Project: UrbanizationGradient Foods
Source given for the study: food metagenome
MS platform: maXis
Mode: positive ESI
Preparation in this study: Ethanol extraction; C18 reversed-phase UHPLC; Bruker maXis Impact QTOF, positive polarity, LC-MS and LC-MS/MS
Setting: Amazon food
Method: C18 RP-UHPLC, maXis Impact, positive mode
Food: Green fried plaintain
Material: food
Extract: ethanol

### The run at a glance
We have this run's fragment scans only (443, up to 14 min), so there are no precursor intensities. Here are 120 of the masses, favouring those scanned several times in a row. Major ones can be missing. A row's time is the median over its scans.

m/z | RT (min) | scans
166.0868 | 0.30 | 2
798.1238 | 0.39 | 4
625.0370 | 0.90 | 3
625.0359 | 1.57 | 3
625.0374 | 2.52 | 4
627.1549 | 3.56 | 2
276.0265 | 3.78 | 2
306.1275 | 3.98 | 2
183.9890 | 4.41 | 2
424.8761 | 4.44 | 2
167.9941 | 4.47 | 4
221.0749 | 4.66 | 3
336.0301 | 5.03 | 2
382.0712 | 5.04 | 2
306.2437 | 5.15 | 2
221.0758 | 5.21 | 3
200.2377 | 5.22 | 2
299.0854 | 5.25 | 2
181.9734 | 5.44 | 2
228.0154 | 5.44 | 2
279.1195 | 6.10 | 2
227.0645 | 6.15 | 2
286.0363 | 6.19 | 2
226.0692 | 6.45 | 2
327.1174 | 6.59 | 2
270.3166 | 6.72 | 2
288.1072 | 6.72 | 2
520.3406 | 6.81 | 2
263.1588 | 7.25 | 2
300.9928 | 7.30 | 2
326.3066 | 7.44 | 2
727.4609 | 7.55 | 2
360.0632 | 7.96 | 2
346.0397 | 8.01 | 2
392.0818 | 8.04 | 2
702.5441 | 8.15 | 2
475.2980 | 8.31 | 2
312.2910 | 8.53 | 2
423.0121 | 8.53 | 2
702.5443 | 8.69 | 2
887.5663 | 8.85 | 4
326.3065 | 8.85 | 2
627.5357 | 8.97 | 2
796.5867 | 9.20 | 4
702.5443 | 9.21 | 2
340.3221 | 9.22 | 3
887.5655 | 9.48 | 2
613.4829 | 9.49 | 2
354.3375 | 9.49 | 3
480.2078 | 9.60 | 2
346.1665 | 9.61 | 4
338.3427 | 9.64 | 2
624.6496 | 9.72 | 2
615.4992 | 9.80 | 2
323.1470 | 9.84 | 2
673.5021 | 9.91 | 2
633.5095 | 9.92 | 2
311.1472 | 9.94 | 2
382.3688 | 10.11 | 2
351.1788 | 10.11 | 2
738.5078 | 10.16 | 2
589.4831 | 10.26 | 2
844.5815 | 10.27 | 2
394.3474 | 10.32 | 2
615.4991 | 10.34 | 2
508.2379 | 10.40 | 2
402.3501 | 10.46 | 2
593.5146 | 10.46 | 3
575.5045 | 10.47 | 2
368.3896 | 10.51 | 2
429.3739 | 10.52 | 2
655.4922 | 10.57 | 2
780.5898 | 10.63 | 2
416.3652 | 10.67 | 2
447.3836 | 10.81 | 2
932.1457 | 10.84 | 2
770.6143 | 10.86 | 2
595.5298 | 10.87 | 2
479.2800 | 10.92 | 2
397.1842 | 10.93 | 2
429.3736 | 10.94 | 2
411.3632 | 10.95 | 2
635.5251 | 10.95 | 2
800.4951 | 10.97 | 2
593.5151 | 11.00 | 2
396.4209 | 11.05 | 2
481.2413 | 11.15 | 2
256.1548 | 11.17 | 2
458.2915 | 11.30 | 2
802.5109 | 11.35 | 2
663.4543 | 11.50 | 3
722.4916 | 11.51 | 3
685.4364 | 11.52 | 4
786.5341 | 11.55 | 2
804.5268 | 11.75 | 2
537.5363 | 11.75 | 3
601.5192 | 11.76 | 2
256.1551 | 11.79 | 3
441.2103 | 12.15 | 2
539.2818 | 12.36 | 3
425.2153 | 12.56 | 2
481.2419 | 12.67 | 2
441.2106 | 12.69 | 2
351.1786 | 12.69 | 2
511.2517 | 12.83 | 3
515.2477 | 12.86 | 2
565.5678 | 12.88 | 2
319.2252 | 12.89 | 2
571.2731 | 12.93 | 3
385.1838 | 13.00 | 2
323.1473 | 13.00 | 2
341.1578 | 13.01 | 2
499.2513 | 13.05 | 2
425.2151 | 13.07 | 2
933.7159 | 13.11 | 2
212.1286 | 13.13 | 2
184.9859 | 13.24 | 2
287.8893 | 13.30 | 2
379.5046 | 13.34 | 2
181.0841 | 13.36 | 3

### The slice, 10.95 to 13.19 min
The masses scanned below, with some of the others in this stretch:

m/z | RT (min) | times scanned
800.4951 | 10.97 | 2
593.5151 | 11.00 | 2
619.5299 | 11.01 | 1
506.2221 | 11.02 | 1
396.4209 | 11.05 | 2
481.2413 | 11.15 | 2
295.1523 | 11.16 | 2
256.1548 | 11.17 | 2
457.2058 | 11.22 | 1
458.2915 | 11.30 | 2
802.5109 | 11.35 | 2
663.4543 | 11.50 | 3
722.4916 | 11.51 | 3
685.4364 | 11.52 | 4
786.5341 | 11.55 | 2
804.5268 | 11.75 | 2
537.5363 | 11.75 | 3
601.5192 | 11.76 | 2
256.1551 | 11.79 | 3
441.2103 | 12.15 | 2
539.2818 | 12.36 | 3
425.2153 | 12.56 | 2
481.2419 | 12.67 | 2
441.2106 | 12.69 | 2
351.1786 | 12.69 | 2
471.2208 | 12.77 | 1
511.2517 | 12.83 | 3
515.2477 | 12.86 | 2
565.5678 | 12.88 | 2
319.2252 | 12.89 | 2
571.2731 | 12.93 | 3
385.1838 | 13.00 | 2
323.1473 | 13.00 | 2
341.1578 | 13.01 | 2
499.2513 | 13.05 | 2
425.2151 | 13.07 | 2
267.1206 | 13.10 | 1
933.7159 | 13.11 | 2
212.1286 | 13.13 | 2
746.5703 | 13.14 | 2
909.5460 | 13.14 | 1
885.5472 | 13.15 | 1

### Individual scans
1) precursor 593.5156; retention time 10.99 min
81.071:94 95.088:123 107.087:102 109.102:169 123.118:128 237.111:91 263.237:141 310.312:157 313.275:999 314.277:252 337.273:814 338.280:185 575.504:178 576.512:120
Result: Likely formula C37H68O5 ([M+H]+, ion C37H69O5+). Confidence 0.95. Class: Glycerolipids.
Peak formulas, by exact mass: m/z 81.071 C6H9+ | m/z 107.087 C8H11+ | m/z 109.102 C8H13+ | m/z 123.118 C9H15+ | m/z 263.237 C18H31O+ | m/z 313.275 C19H37O3+ | m/z 575.504 C37H67O4+ (loss of H2O) | m/z 576.512 C37H68O4+•

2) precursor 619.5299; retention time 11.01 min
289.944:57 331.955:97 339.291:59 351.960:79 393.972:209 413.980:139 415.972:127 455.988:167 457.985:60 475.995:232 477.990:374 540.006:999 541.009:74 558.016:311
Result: Tentative composition C39H71O5+. Much of the strong signal is not assigned to this ion.

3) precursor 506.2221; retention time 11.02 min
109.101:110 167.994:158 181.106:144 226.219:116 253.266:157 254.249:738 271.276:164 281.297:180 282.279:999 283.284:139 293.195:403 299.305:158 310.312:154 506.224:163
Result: Unassigned.

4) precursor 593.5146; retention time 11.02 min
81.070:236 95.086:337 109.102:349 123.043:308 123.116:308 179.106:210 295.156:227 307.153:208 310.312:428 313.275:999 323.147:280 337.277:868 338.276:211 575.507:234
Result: Likely formula C37H68O5 ([M+H]+, ion C37H69O5+).

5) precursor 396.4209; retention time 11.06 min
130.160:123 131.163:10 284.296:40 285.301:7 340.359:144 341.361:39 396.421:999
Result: Likely formula C26H53NO ([M+H]+, ion C26H54NO+). Confidence 0.97. Class: Fatty Acyls.
Possible structures for C26H53NO [M+H]+ (probability): N,N-dibutyloctadecanamide, CCCCCCCCCCCCCCCCCC(=O)N(CCCC)CCCC (24%) | N,N-bis(2-methylpropyl)octadecanamide, CCCCCCCCCCCCCCCCCC(=O)N(CC(C)C)CC(C)C (21%) | N,N-di(butan-2-yl)octadecanamide, CCCCCCCCCCCCCCCCCC(=O)N(C(C)CC)C(C)CC (4%) | not listed (51%)
Peak formulas, by exact mass: m/z 130.160 C8H20N+ | m/z 284.296 C18H38NO+ | m/z 340.359 C22H46NO+ (loss of C4H8) | m/z 396.421 C26H54NO+ precursor

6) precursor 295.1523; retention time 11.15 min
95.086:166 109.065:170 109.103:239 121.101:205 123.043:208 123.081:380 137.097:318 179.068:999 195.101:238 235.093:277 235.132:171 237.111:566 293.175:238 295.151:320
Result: Tentative composition C14H24NaO5+. Possibly formed in the source. Confidence 0.56.
Peak formulas, by exact mass: m/z 95.086 C7H11+ | m/z 109.065 C7H9O+ | m/z 121.101 C9H13+ | m/z 137.097 C9H13O+ | m/z 179.068 C8H12NaO3+ | m/z 195.101 C9H16NaO3+ | m/z 235.132 C12H20NaO3+ (loss of C2H4O2) | m/z 295.151 C14H24NaO5+ precursor

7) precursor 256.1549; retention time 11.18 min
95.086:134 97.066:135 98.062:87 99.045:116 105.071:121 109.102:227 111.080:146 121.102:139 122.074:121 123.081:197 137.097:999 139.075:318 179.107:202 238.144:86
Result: Ion formula C13H22NO4+; adduct and structure open. Confidence 0.97.
Peak formulas, by exact mass: m/z 95.086 C7H11+ | m/z 97.066 C6H9O+ | m/z 99.045 C5H7O2+ | m/z 105.071 C8H9+ | m/z 109.102 C8H13+ | m/z 121.102 C9H13+ | m/z 122.074 C8H10O+• | m/z 137.097 C9H13O+ | m/z 139.075 C8H11O2+ | m/z 179.107 C11H15O2+ (loss of C2H7NO2) | m/z 238.144 C13H20NO3+ (loss of H2O)

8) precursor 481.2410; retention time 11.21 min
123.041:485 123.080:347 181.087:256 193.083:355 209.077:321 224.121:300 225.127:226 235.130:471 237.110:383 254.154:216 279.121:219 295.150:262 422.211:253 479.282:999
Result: No annotation.

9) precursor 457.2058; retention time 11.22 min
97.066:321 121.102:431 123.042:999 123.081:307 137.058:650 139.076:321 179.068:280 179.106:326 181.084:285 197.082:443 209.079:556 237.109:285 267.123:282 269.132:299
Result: Tentative composition C20H34NaO10+. The call may need more than this one scan. Confidence 0.66.
Peak formulas, by exact mass: m/z 97.066 C6H9O+ | m/z 121.102 C9H13+ | m/z 139.076 C8H11O2+ | m/z 179.068 C8H12NaO3+ | m/z 179.106 C9H16NaO2+ | m/z 181.084 C8H14NaO3+

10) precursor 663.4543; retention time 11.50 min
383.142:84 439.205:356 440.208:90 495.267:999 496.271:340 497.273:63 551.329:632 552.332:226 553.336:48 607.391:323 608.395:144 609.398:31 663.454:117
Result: [M+H]+, C42H63O4P, CC(C)(C)c1ccc(OP(=O)(Oc2ccc(C(C)(C)C)cc2C(C)(C)C)Oc2ccc(C(C)(C)C)cc2C(C)(C)C)c(C(C)(C)C)c1, Tris(2,4-di-tert-butylphenyl)phosphate [level 2].
Peak formulas, by exact mass: m/z 383.142 C22H24O4P+ | m/z 439.205 C26H32O4P+ | m/z 495.267 C30H40O4P+ | m/z 551.329 C34H48O4P+ | m/z 607.391 C38H56O4P+ (loss of C4H8) | m/z 663.454 C42H64O4P+ precursor

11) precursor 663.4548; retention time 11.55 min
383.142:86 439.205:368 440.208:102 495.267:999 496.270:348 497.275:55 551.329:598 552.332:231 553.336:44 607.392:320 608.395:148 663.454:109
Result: Level 2: Tris(2,4-di-tert-butylphenyl)phosphate | C42H63O4P | [M+H]+ | CC(C)(C)c1ccc(OP(=O)(Oc2ccc(C(C)(C)C)cc2C(C)(C)C)Oc2ccc(C(C)(C)C)cc2C(C)(C)C)c(C(C)(C)C)c1. Compound class: Organic phosphoric acids and derivatives.
Peak formulas, by exact mass: m/z 383.142 C22H24O4P+ | m/z 439.205 C26H32O4P+ | m/z 495.267 C30H40O4P+ | m/z 551.329 C34H48O4P+ | m/z 607.392 C38H56O4P+ (loss of C4H8) | m/z 663.454 C42H64O4P+ precursor

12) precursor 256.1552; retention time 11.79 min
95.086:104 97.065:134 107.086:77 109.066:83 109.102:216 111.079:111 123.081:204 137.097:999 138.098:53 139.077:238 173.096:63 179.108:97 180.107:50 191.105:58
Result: Ion formula C13H22NO4+; adduct and structure open. Confidence 0.97.
Peak formulas, by exact mass: m/z 95.086 C7H11+ | m/z 97.065 C6H9O+ | m/z 107.086 C8H11+ | m/z 109.066 C7H9O+ | m/z 109.102 C8H13+ | m/z 137.097 C9H13O+ | m/z 139.077 C8H11O2+ | m/z 179.108 C11H15O2+ (loss of C2H7NO2)

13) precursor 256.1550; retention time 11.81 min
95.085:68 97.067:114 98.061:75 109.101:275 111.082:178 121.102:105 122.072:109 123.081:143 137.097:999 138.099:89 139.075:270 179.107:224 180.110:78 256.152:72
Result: Ion formula C13H22NO4+; adduct and structure open. Confidence 0.97.
Peak formulas, by exact mass: m/z 98.061 C5H8NO+ | m/z 109.101 C8H13+ | m/z 111.082 C7H11O+ | m/z 121.102 C9H13+ | m/z 137.097 C9H13O+ | m/z 139.075 C8H11O2+ | m/z 179.107 C11H15O2+ (loss of C2H7NO2)

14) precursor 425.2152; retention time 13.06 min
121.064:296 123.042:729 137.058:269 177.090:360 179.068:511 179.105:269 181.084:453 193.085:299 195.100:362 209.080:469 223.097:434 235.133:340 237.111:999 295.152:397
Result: Likely formula C20H34O8 ([M+Na]+, ion C20H34NaO8+). Confidence 0.90.
Peak formulas, by exact mass: m/z 121.064 C6H10NaO+ | m/z 177.090 C9H14NaO2+ | m/z 179.068 C8H12NaO3+ | m/z 179.105 C9H16NaO2+ | m/z 181.084 C8H14NaO3+ | m/z 193.085 C9H14NaO3+ | m/z 195.100 C9H16NaO3+ | m/z 235.133 C12H20NaO3+ | m/z 295.152 C14H24NaO5+

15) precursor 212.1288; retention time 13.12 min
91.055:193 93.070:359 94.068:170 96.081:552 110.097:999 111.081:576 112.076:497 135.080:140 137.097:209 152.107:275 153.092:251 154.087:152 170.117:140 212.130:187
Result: Ion formula C11H18NO3+; adduct and structure open. Confidence 0.99.
Peak formulas, by exact mass: m/z 91.055 C7H7+ | m/z 93.070 C7H9+ | m/z 96.081 C6H10N+ | m/z 110.097 C7H12N+ | m/z 111.081 C7H11O+ | m/z 112.076 C6H10NO+ | m/z 137.097 C9H13O+ (loss of C2H5NO2) | m/z 153.092 C9H13O2+ (loss of C2H5NO) | m/z 154.087 C8H12NO2+ (loss of C3H6O) | m/z 212.130 C11H18NO3+ precursor

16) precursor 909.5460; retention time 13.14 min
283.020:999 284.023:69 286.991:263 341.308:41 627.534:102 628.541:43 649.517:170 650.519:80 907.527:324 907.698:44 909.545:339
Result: Likely formula C47H83O13P ([M+Na]+, ion C47H83NaO13P+). Confidence 0.80.
Peak formulas, by exact mass: m/z 283.020 C6H13NaO9P+ | m/z 341.308 C21H41O3+ | m/z 909.545 C47H83NaO13P+ precursor

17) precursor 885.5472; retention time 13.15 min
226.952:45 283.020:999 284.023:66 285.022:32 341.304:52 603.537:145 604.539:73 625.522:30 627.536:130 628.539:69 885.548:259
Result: [M+Na]+ of PI 36:2, C45H83O13P. Confidence 0.91.
Peak formulas, by exact mass: m/z 283.020 C6H13NaO9P+ | m/z 885.548 C45H83NaO13P+ precursor

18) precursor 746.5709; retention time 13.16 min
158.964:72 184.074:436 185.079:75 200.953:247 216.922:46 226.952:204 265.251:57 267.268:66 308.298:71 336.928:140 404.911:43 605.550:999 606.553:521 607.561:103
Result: Ion formula C41H81NO8P+; adduct and structure open. Confidence 1.00.
Peak formulas, by exact mass: m/z 184.074 C5H15NO4P+ | m/z 267.268 C18H35O+ | m/z 308.298 C20H38NO+ | m/z 605.550 C39H73O4+

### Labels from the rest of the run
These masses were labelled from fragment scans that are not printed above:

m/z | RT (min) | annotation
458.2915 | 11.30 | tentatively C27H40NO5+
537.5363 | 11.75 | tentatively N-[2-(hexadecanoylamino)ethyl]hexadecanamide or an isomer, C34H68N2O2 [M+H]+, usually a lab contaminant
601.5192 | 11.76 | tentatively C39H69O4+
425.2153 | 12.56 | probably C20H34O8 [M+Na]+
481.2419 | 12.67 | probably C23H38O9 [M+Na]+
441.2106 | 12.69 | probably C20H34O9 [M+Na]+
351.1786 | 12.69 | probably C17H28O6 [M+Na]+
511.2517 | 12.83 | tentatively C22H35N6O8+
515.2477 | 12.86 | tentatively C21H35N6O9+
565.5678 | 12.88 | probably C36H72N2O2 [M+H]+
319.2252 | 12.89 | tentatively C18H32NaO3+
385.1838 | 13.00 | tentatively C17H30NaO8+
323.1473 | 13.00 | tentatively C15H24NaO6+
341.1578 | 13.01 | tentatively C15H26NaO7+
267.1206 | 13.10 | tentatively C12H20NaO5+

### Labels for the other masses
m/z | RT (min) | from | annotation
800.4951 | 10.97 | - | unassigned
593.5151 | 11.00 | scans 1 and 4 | probably C37H68O5 [M+H]+
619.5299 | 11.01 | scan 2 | tentatively C39H71O5+ (the spectrum may be mixed)
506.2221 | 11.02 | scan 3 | unassigned
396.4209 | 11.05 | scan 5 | probably C26H53NO [M+H]+
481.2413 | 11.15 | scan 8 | unassigned
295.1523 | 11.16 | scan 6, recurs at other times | tentatively C14H24NaO5+ (perhaps background, or a peak's tail)
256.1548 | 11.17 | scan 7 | C13H22NO4+
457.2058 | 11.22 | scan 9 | tentatively C20H34NaO10+
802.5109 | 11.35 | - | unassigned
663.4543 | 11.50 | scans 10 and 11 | putatively Tris(2,4-di-tert-butylphenyl)phosphate, C42H63O4P [M+H]+, usually a lab contaminant
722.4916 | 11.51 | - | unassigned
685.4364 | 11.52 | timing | probably [M+Na]+ of the molecule that gives 663.4543 (putatively Tris(2,4-di-tert-butylphenyl)phosphate), usually a lab contaminant
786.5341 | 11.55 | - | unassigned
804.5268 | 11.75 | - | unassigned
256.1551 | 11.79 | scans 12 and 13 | C13H22NO4+
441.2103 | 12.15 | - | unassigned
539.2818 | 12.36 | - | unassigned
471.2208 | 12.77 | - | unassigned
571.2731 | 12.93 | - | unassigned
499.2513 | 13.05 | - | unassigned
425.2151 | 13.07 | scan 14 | probably C20H34O8 [M+Na]+
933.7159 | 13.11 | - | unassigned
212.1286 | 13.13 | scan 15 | C11H18NO3+
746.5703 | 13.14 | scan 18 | C41H81NO8P+
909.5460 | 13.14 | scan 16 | probably C47H83O13P [M+Na]+
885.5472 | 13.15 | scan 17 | PI 36:2, C45H83O13P [M+Na]+

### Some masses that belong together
- At 11.50 min, 2 masses probably come from one molecule, putatively Tris(2,4-di-tert-butylphenyl)phosphate (C42H63O4P), usually a lab contaminant: 663.4543 [M+H]+ and 685.4364 [M+Na]+.